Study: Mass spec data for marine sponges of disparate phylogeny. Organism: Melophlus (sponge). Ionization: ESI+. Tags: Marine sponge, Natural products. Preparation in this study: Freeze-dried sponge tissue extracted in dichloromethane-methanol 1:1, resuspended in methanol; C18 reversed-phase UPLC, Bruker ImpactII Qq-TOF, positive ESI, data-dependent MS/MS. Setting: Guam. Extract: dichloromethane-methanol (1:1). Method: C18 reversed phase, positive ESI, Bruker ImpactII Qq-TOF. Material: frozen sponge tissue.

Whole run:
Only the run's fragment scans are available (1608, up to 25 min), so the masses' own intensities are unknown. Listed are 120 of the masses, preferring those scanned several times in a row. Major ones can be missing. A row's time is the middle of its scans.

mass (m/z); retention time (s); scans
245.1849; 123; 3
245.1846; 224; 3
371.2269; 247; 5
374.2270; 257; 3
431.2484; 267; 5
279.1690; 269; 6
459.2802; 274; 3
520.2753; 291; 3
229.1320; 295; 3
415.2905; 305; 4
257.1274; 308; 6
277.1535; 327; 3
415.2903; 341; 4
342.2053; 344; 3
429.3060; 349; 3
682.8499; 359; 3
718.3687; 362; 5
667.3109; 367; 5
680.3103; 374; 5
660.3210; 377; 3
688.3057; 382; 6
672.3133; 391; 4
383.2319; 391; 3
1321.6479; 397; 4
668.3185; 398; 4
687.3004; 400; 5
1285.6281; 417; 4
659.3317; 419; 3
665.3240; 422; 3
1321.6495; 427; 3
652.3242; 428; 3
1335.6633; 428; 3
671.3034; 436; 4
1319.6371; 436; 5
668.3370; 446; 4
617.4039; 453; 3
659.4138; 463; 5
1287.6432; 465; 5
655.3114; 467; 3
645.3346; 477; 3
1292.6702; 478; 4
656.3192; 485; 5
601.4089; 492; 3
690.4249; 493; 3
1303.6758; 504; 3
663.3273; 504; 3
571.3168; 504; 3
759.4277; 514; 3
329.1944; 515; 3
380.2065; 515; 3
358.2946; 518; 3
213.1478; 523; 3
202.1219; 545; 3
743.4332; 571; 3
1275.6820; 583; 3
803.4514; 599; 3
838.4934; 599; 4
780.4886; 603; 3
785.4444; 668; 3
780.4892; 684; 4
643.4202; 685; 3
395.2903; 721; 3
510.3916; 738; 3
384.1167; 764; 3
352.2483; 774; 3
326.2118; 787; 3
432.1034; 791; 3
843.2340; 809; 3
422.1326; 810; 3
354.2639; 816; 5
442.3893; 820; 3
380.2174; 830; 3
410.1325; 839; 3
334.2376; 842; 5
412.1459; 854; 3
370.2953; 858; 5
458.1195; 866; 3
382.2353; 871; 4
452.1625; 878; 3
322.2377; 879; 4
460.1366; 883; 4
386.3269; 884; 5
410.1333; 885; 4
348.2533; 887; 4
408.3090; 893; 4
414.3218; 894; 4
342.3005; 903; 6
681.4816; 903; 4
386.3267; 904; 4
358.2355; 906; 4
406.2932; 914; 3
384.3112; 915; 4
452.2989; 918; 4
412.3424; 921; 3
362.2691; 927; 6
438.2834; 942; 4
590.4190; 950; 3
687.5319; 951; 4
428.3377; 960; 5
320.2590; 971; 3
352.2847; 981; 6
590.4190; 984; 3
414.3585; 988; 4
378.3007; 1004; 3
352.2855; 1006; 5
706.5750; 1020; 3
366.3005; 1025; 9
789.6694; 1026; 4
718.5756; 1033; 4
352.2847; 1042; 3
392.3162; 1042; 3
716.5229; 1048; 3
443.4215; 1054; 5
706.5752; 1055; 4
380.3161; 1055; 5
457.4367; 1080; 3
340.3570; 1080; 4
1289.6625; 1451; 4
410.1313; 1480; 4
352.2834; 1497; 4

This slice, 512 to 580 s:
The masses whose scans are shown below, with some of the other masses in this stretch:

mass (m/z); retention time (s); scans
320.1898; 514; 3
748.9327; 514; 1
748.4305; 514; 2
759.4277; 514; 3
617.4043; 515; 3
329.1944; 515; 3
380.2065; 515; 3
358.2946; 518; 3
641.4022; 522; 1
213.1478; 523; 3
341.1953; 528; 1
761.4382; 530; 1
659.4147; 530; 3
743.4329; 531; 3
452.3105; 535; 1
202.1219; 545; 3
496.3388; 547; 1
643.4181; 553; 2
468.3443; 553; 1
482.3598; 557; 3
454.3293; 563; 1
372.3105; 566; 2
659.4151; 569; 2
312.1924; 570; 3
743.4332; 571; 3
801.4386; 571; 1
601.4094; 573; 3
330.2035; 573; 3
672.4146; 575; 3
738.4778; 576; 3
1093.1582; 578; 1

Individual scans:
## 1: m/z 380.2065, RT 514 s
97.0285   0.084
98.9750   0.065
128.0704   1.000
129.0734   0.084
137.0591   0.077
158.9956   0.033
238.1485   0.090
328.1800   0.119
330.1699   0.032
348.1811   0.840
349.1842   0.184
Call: Likely formula C20H29NO6 ([M+H]+, ion C20H30NO6+). Confidence 0.81.
Assigned peaks: m/z 348.1811 C19H26NO5+ (loss of CH4O); m/z 137.0591 C8H9O2+; m/z 128.0704 C6H10NO2+; m/z 97.0285 C5H5O2+

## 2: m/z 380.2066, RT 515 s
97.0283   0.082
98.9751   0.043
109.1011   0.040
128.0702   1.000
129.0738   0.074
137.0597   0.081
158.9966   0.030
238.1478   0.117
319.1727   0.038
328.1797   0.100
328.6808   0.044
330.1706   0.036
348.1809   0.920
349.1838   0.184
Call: Likely formula C20H29NO6 ([M+H]+, ion C20H30NO6+). Confidence 0.81.
Assigned peaks: m/z 348.1809 C19H26NO5+ (loss of CH4O); m/z 137.0597 C8H9O2+; m/z 128.0702 C6H10NO2+; m/z 97.0283 C5H5O2+

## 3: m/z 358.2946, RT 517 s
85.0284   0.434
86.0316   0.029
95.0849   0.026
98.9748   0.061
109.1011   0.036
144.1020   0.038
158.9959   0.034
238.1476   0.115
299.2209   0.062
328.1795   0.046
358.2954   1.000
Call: acylcarnitine; CAR 13:0; C20H39NO4; [M+H]+.
Assigned peaks: m/z 358.2954 precursor; m/z 299.2209 C17H31O4+ (loss of C3H9N); m/z 144.1020 C7H14NO2+; m/z 109.1011 C8H13+; m/z 95.0849 C7H11+; m/z 85.0284 C4H5O2+

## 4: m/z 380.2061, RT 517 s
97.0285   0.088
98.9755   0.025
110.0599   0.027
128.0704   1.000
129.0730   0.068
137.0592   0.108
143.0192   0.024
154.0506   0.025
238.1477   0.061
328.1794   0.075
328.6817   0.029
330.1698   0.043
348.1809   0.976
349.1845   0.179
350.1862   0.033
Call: Likely formula C20H29NO6 ([M+H]+, ion C20H30NO6+). Confidence 0.81.
Assigned peaks: m/z 348.1809 C19H26NO5+ (loss of CH4O); m/z 330.1698 C19H24NO4+; m/z 137.0592 C8H9O2+; m/z 128.0704 C6H10NO2+; m/z 97.0285 C5H5O2+

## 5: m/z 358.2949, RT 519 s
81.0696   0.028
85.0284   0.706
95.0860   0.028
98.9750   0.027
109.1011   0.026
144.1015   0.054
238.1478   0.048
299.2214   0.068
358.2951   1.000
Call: acylcarnitine; CAR 13:0; C20H39NO4; [M+H]+. Branching and the place of the chain on the backbone are not determined.
Assigned peaks: m/z 358.2951 precursor; m/z 299.2214 C17H31O4+ (loss of C3H9N); m/z 144.1015 C7H14NO2+; m/z 95.0860 C7H11+; m/z 85.0284 C4H5O2+

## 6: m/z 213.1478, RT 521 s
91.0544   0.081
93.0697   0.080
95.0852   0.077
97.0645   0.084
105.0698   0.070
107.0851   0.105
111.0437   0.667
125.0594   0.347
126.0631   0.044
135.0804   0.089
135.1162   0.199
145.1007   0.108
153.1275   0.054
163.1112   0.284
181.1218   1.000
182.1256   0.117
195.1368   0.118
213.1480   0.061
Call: The ion is C12H21O3+. Confidence 1.00.
Assigned peaks: m/z 213.1480 precursor; m/z 195.1368 C12H19O2+ (loss of H2O); m/z 181.1218 C11H17O2+ (loss of CH4O); m/z 163.1112 C11H15O+; m/z 153.1275 C10H17O+ (loss of C2H4O2); m/z 145.1007 C11H13+; m/z 135.1162 C10H15+ (loss of C2H6O3); m/z 135.0804 C9H11O+; m/z 125.0594 C7H9O2+ (loss of C5H12O); m/z 111.0437 C6H7O2+; m/z 107.0851 C8H11+; m/z 105.0698 C8H9+; m/z 97.0645 C6H9O+; m/z 95.0852 C7H11+; m/z 93.0697 C7H9+; m/z 91.0544 C7H7+

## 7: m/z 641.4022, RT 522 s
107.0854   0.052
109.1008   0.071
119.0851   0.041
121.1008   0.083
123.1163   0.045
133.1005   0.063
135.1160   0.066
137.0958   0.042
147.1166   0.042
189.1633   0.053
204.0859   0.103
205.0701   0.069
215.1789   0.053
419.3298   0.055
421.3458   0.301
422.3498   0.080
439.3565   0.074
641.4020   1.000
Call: Ion formula probably C38H57O8+. Confidence 0.78.
Assigned peaks: m/z 641.4020 precursor; m/z 439.3565 C30H47O2+; m/z 421.3458 C30H45O+; m/z 419.3298 C30H43O+; m/z 215.1789 C16H23+; m/z 205.0701 C8H13O6+; m/z 189.1633 C14H21+; m/z 147.1166 C11H15+; m/z 137.0958 C9H13O+; m/z 135.1160 C10H15+; m/z 133.1005 C10H13+; m/z 123.1163 C9H15+; m/z 121.1008 C9H13+; m/z 119.0851 C9H11+; m/z 109.1008 C8H13+; m/z 107.0854 C8H11+

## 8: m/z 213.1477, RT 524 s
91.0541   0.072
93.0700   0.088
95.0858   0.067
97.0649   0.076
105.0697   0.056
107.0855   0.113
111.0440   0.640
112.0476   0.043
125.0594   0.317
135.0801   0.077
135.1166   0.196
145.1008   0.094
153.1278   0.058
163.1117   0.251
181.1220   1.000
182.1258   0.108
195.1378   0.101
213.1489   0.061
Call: The ion is C12H21O3+. Confidence 1.00.
Assigned peaks: m/z 213.1489 precursor; m/z 195.1378 C12H19O2+ (loss of H2O); m/z 181.1220 C11H17O2+ (loss of CH4O); m/z 163.1117 C11H15O+; m/z 153.1278 C10H17O+ (loss of C2H4O2); m/z 145.1008 C11H13+; m/z 135.1166 C10H15+ (loss of C2H6O3); m/z 135.0801 C9H11O+; m/z 125.0594 C7H9O2+ (loss of C5H12O); m/z 111.0440 C6H7O2+; m/z 107.0855 C8H11+; m/z 105.0697 C8H9+; m/z 97.0649 C6H9O+; m/z 95.0858 C7H11+; m/z 93.0700 C7H9+; m/z 91.0541 C7H7+

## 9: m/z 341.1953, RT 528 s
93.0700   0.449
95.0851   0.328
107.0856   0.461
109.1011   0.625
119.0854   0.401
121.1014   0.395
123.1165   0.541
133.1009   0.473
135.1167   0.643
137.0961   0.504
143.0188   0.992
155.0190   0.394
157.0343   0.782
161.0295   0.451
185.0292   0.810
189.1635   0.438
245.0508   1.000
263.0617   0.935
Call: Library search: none. No confident formula. By mass alone: 135.1167 C10H15+, 133.1009 C10H13+, 123.1165 C9H15+, 121.1014 C9H13+, 119.0854 C9H11+, 109.1011 C8H13+, 107.0856 C8H11+, 95.0851 C7H11+, 93.0700 C7H9+.

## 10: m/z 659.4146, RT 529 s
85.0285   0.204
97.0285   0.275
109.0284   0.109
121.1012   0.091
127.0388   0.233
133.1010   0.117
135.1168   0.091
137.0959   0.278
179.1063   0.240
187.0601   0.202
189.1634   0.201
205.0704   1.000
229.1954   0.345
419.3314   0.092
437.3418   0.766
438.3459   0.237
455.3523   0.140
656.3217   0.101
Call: Likely formula C38H58O9 ([M+H]+, ion C38H59O9+). Confidence 0.87.
Assigned peaks: m/z 455.3523 C30H47O3+; m/z 437.3418 C30H45O2+; m/z 419.3314 C30H43O+; m/z 229.1954 C17H25+; m/z 205.0704 C8H13O6+; m/z 189.1634 C14H21+; m/z 187.0601 C8H11O5+; m/z 179.1063 C11H15O2+; m/z 137.0959 C9H13O+; m/z 135.1168 C10H15+; m/z 133.1010 C10H13+; m/z 127.0388 C6H7O3+; m/z 121.1012 C9H13+; m/z 109.0284 C6H5O2+; m/z 97.0285 C5H5O2+; m/z 85.0285 C4H5O2+

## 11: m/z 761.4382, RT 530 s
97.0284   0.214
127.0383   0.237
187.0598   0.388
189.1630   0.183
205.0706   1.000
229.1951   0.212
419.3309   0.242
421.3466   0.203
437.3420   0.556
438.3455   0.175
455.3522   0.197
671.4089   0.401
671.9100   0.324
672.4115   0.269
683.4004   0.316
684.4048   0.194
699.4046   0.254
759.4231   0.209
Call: Ion formula probably C42H65O12+. This scan alone may not settle the call. Confidence 0.90.
Assigned peaks: m/z 699.4046 C40H59O10+ (loss of C2H6O2); m/z 684.4048 C36H60O12+•; m/z 683.4004 C36H59O12+ (loss of C6H6); m/z 671.4089 C39H59O9+ (loss of C3H6O3); m/z 455.3522 C30H47O3+; m/z 437.3420 C30H45O2+; m/z 421.3466 C30H45O+; m/z 419.3309 C30H43O+; m/z 229.1951 C17H25+; m/z 205.0706 C8H13O6+; m/z 189.1630 C14H21+; m/z 187.0598 C8H11O5+; m/z 127.0383 C6H7O3+; m/z 97.0284 C5H5O2+

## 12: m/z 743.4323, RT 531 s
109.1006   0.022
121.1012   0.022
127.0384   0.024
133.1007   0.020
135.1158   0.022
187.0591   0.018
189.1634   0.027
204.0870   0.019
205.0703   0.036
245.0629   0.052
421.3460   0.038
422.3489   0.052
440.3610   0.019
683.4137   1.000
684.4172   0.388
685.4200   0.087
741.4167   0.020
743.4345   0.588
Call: Likely formula C40H64O11 ([M+Na]+, ion C40H64NaO11+). Confidence 0.97.

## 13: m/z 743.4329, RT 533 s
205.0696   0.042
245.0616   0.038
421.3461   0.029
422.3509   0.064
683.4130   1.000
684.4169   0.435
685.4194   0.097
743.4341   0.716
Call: Likely formula C40H64O11 ([M+Na]+, ion C40H64NaO11+). Confidence 0.97.
Assigned peaks: m/z 743.4341 precursor; m/z 205.0696 C8H13O6+

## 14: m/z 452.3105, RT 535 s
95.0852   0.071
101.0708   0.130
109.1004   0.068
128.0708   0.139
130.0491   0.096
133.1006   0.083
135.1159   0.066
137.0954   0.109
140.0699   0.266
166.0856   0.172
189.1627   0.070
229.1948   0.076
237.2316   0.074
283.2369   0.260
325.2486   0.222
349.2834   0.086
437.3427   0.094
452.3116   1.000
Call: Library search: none. Tentative formulas, best first: C24H42N3O5+ 0.20. By mass alone: 135.1159 C10H15+, 133.1006 C10H13+, 130.0491 C5H8NO3+, 128.0708 C6H10NO2+, 109.1004 C8H13+, 101.0708 C4H9N2O+, 95.0852 C7H11+.

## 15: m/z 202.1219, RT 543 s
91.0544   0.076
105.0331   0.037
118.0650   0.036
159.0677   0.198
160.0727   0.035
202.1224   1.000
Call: Likely formula C13H15NO ([M+H]+, ion C13H16NO+). Confidence 0.99. Class: Azoles.
Assigned peaks: m/z 202.1224 precursor; m/z 159.0677 C10H9NO+•; m/z 118.0650 C8H8N+ (loss of C5H8O); m/z 105.0331 C7H5O+ (loss of C6H11N); m/z 91.0544 C7H7+

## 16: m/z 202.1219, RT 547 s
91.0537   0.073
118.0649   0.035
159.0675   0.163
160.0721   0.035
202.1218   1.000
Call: Likely formula C13H15NO ([M+H]+, ion C13H16NO+). Confidence 0.99. Class: Azoles.
Assigned peaks: m/z 202.1218 precursor; m/z 159.0675 C10H9NO+•; m/z 118.0649 C8H8N+ (loss of C5H8O); m/z 91.0537 C7H7+

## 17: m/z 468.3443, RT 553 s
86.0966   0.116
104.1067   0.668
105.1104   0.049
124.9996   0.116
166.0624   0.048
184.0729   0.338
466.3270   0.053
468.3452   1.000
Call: Tentatively the lipid LPC O-15:0 (C23H50NO6P, [M+H]+). This scan alone may not settle the call. Confidence 0.65.
Assigned peaks: m/z 468.3452 precursor; m/z 184.0729 C5H15NO4P+; m/z 166.0624 C5H13NO3P+; m/z 124.9996 C2H6O4P+; m/z 104.1067 C5H14NO+; m/z 86.0966 C5H12N+

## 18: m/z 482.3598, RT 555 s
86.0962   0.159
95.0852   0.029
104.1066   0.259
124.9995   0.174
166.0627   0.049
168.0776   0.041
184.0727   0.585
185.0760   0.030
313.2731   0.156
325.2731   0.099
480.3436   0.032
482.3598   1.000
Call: Probably LPC O-16:0, C24H52NO6P, as [M+H]+. Confidence 0.76.
Assigned peaks: m/z 482.3598 precursor; m/z 313.2731 C19H37O3+; m/z 184.0727 C5H15NO4P+; m/z 168.0776 C5H15NO3P+; m/z 166.0627 C5H13NO3P+; m/z 124.9995 C2H6O4P+; m/z 104.1066 C5H14NO+; m/z 95.0852 C7H11+; m/z 86.0962 C5H12N+

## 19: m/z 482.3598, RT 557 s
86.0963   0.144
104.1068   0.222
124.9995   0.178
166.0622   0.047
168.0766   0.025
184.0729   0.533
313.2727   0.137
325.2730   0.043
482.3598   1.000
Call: Tentative: LPC O-16:0 (C24H52NO6P, [M+H]+). Branching and the place of the chain on the backbone are not determined.
Assigned peaks: m/z 482.3598 precursor; m/z 184.0729 C5H15NO4P+; m/z 166.0622 C5H13NO3P+; m/z 124.9995 C2H6O4P+; m/z 104.1068 C5H14NO+; m/z 86.0963 C5H12N+

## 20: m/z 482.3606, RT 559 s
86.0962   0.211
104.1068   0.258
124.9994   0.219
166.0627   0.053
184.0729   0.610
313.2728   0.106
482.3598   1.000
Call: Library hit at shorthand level: LPC O-16:0 | C24H52NO6P | [M+H]+. Branching and the place of the chain on the backbone are not determined.
Assigned peaks: m/z 482.3598 precursor; m/z 184.0729 C5H15NO4P+; m/z 166.0627 C5H13NO3P+; m/z 124.9994 C2H6O4P+; m/z 104.1068 C5H14NO+; m/z 86.0962 C5H12N+

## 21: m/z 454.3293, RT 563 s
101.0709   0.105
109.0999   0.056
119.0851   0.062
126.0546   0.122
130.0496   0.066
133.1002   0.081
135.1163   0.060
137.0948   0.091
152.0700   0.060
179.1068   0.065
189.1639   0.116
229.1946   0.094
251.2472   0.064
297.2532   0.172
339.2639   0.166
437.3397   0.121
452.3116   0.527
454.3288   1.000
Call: Likely formula C22H48NO6P ([M+H]+, ion C22H49NO6P+). Confidence 0.84. Class: Glycerophospholipids. This scan alone may not settle the call.
Assigned peaks: m/z 454.3288 precursor; m/z 339.2639 C17H40O4P+; m/z 229.1946 C17H25+; m/z 189.1639 C14H21+; m/z 179.1068 C11H15O2+; m/z 152.0700 C8H10NO2+; m/z 137.0948 C9H13O+; m/z 135.1163 C10H15+; m/z 133.1002 C10H13+; m/z 130.0496 C5H8NO3+; m/z 126.0546 C6H8NO2+; m/z 119.0851 C9H11+; m/z 109.0999 C8H13+
Ranked candidates for C22H48NO6P [M+H]+: 0.17 CCCCCCCCCCCCCCCCOCC(O)COP(=O)(O)OCCNC; 0.83 other

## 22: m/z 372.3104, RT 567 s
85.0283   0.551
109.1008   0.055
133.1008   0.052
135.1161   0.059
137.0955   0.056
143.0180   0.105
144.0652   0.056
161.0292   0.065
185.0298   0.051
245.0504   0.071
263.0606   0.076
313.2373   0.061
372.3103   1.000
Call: Ion formula probably C21H42NO4+. Confidence 0.79.
Assigned peaks: m/z 372.3103 precursor; m/z 313.2373 C18H33O4+ (loss of C3H9N); m/z 144.0652 C6H10NO3+; m/z 137.0955 C9H13O+; m/z 135.1161 C10H15+; m/z 133.1008 C10H13+; m/z 109.1008 C8H13+; m/z 85.0283 C4H5O2+

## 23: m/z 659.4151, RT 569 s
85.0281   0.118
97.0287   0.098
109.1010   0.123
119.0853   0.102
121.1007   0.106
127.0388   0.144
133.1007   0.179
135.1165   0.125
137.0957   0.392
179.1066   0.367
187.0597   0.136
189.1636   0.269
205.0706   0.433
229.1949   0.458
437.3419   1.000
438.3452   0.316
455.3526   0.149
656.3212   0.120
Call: Likely formula C38H58O9 ([M+H]+, ion C38H59O9+). Confidence 0.87.
Assigned peaks: m/z 455.3526 C30H47O3+; m/z 437.3419 C30H45O2+; m/z 229.1949 C17H25+; m/z 205.0706 C8H13O6+; m/z 189.1636 C14H21+; m/z 187.0597 C8H11O5+; m/z 179.1066 C11H15O2+; m/z 137.0957 C9H13O+; m/z 135.1165 C10H15+; m/z 133.1007 C10H13+; m/z 127.0388 C6H7O3+; m/z 121.1007 C9H13+; m/z 119.0853 C9H11+; m/z 109.1010 C8H13+; m/z 97.0287 C5H5O2+; m/z 85.0281 C4H5O2+

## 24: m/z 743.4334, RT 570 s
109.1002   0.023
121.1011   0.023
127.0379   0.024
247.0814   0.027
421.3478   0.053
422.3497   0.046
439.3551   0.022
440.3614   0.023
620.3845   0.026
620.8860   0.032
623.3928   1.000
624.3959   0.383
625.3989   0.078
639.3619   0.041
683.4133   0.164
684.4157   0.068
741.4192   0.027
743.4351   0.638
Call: Likely formula C40H64O11 ([M+Na]+, ion C40H64NaO11+). Confidence 0.98.

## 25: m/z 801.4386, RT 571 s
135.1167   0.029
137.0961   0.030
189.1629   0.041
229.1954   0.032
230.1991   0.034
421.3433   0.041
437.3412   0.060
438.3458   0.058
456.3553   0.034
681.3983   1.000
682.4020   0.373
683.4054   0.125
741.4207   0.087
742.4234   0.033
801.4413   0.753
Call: Likely formula C42H66O13 ([M+Na]+, ion C42H66NaO13+). Confidence 0.84.
Assigned peaks: m/z 801.4413 precursor; m/z 437.3412 C30H45O2+; m/z 189.1629 C14H21+

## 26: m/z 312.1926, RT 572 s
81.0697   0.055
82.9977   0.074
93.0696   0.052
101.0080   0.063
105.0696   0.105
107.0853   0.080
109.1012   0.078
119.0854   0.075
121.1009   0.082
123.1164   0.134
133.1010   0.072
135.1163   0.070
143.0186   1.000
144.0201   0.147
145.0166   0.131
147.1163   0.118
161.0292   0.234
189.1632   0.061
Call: Ion formula probably C15H26N3O4+. This spectrum alone may not be enough to confirm it. Some main peaks are unassigned, so the spectrum may be mixed.

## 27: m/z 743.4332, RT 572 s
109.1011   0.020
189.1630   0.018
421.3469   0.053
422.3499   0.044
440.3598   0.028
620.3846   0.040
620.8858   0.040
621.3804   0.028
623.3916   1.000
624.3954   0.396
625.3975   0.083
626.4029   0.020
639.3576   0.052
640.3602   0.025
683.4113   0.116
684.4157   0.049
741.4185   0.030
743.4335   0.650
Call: Likely formula C40H64O11 ([M+Na]+, ion C40H64NaO11+). Confidence 0.98.
Assigned peaks: m/z 743.4335 precursor; m/z 683.4113 C38H60NaO9+ (loss of C2H4O2); m/z 421.3469 C30H45O+

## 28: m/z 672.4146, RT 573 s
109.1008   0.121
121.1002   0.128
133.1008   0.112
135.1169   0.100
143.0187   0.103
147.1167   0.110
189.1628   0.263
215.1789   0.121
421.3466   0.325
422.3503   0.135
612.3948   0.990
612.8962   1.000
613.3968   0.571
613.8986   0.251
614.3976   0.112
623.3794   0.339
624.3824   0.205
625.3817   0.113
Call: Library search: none. No confident formula. Mass differences fit C2H4O2 to 612.3948. By mass alone: 147.1167 C11H15+, 135.1169 C10H15+, 133.1008 C10H13+, 109.1008 C8H13+.

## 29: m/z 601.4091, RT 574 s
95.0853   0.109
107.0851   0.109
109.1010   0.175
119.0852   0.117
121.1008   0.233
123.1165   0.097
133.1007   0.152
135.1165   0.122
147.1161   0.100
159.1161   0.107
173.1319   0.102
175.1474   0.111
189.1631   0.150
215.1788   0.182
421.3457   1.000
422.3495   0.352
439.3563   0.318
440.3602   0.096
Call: The ion is C36H57O7+. Confidence 0.99.
Assigned peaks: m/z 439.3563 C30H47O2+; m/z 421.3457 C30H45O+; m/z 215.1788 C16H23+; m/z 189.1631 C14H21+; m/z 175.1474 C13H19+; m/z 173.1319 C13H17+; m/z 159.1161 C12H15+; m/z 147.1161 C11H15+; m/z 135.1165 C10H15+; m/z 133.1007 C10H13+; m/z 123.1165 C9H15+; m/z 121.1008 C9H13+; m/z 119.0852 C9H11+; m/z 109.1010 C8H13+; m/z 107.0851 C8H11+; m/z 95.0853 C7H11+

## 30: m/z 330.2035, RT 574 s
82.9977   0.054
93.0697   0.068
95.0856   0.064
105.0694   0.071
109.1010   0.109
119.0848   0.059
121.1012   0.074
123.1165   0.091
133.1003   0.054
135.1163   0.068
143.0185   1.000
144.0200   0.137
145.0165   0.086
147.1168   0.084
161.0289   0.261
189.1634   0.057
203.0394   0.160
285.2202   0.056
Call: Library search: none. No confident formula. By mass alone: 147.1168 C11H15+, 135.1163 C10H15+, 133.1003 C10H13+, 123.1165 C9H15+, 121.1012 C9H13+, 119.0848 C9H11+, 109.1010 C8H13+, 105.0694 C8H9+, 95.0856 C7H11+, 93.0697 C7H9+.

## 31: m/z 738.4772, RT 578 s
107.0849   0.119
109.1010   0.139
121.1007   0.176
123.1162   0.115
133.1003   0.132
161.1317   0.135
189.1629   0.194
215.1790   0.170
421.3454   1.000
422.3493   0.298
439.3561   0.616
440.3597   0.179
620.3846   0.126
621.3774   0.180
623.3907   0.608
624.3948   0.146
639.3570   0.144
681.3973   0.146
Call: Likely formula C40H64O11 ([M+NH4]+, ion C40H68NO11+). Confidence 0.95.
Assigned peaks: m/z 639.3570 C33H53NO11+•; m/z 623.3907 C38H55O7+; m/z 621.3774 C38H53O7+; m/z 439.3561 C30H47O2+; m/z 421.3454 C30H45O+; m/z 215.1790 C16H23+; m/z 189.1629 C14H21+; m/z 161.1317 C12H17+; m/z 133.1003 C10H13+; m/z 123.1162 C9H15+; m/z 121.1007 C9H13+; m/z 109.1010 C8H13+; m/z 107.0849 C8H11+
Ranked candidates for C40H64O11 [M+NH4]+: 0.14 CC(=O)OC(C=C(C)CCC1C(C)=CCC(=O)C1(C)C)CC=C(C)CCC1C(C)(OC(C)=O)CCC(OC2OC(CO)C(O)C(O)C2O)C1(C)C; 0.06 C=C(C)C(O)C(O)CC(C)C1CCC2(C)C1=CCC1C3(C)CCC(OC(C)=O)C(C)(C)C3CC(OC3OC(COC(C)=O)C(O)C(O)C3O)C12C; 0.80 other

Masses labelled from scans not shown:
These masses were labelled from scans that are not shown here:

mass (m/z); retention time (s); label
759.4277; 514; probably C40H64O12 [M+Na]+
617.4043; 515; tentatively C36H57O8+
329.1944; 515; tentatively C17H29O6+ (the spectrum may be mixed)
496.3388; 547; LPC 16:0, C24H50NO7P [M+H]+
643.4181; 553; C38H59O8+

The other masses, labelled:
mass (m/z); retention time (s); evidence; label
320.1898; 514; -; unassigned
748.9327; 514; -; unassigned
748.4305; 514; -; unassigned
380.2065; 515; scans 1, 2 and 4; probably C20H29NO6 [M+H]+
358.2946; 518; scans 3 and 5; CAR 13:0, C20H39NO4 [M+H]+
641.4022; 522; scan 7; tentatively C38H57O8+
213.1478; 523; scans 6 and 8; C12H21O3+
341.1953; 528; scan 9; unassigned
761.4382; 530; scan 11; tentatively C42H65O12+
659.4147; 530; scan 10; probably C38H58O9 [M+H]+
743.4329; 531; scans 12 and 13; probably C40H64O11 [M+Na]+
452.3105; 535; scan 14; unassigned
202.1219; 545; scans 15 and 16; probably C13H15NO [M+H]+
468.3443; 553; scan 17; tentatively LPC O-15:0, C23H50NO6P [M+H]+
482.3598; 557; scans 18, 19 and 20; likely LPC O-16:0, C24H52NO6P [M+H]+
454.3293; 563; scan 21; probably C22H48NO6P [M+H]+
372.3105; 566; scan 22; tentatively C21H42NO4+
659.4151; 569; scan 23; probably C38H58O9 [M+H]+
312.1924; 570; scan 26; tentatively C15H26N3O4+ (the spectrum may be mixed)
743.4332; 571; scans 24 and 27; probably C40H64O11 [M+Na]+
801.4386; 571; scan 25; probably C42H66O13 [M+Na]+
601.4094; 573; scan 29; C36H57O7+
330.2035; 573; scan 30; unassigned
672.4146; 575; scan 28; unassigned
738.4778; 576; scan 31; probably C40H64O11 [M+NH4]+
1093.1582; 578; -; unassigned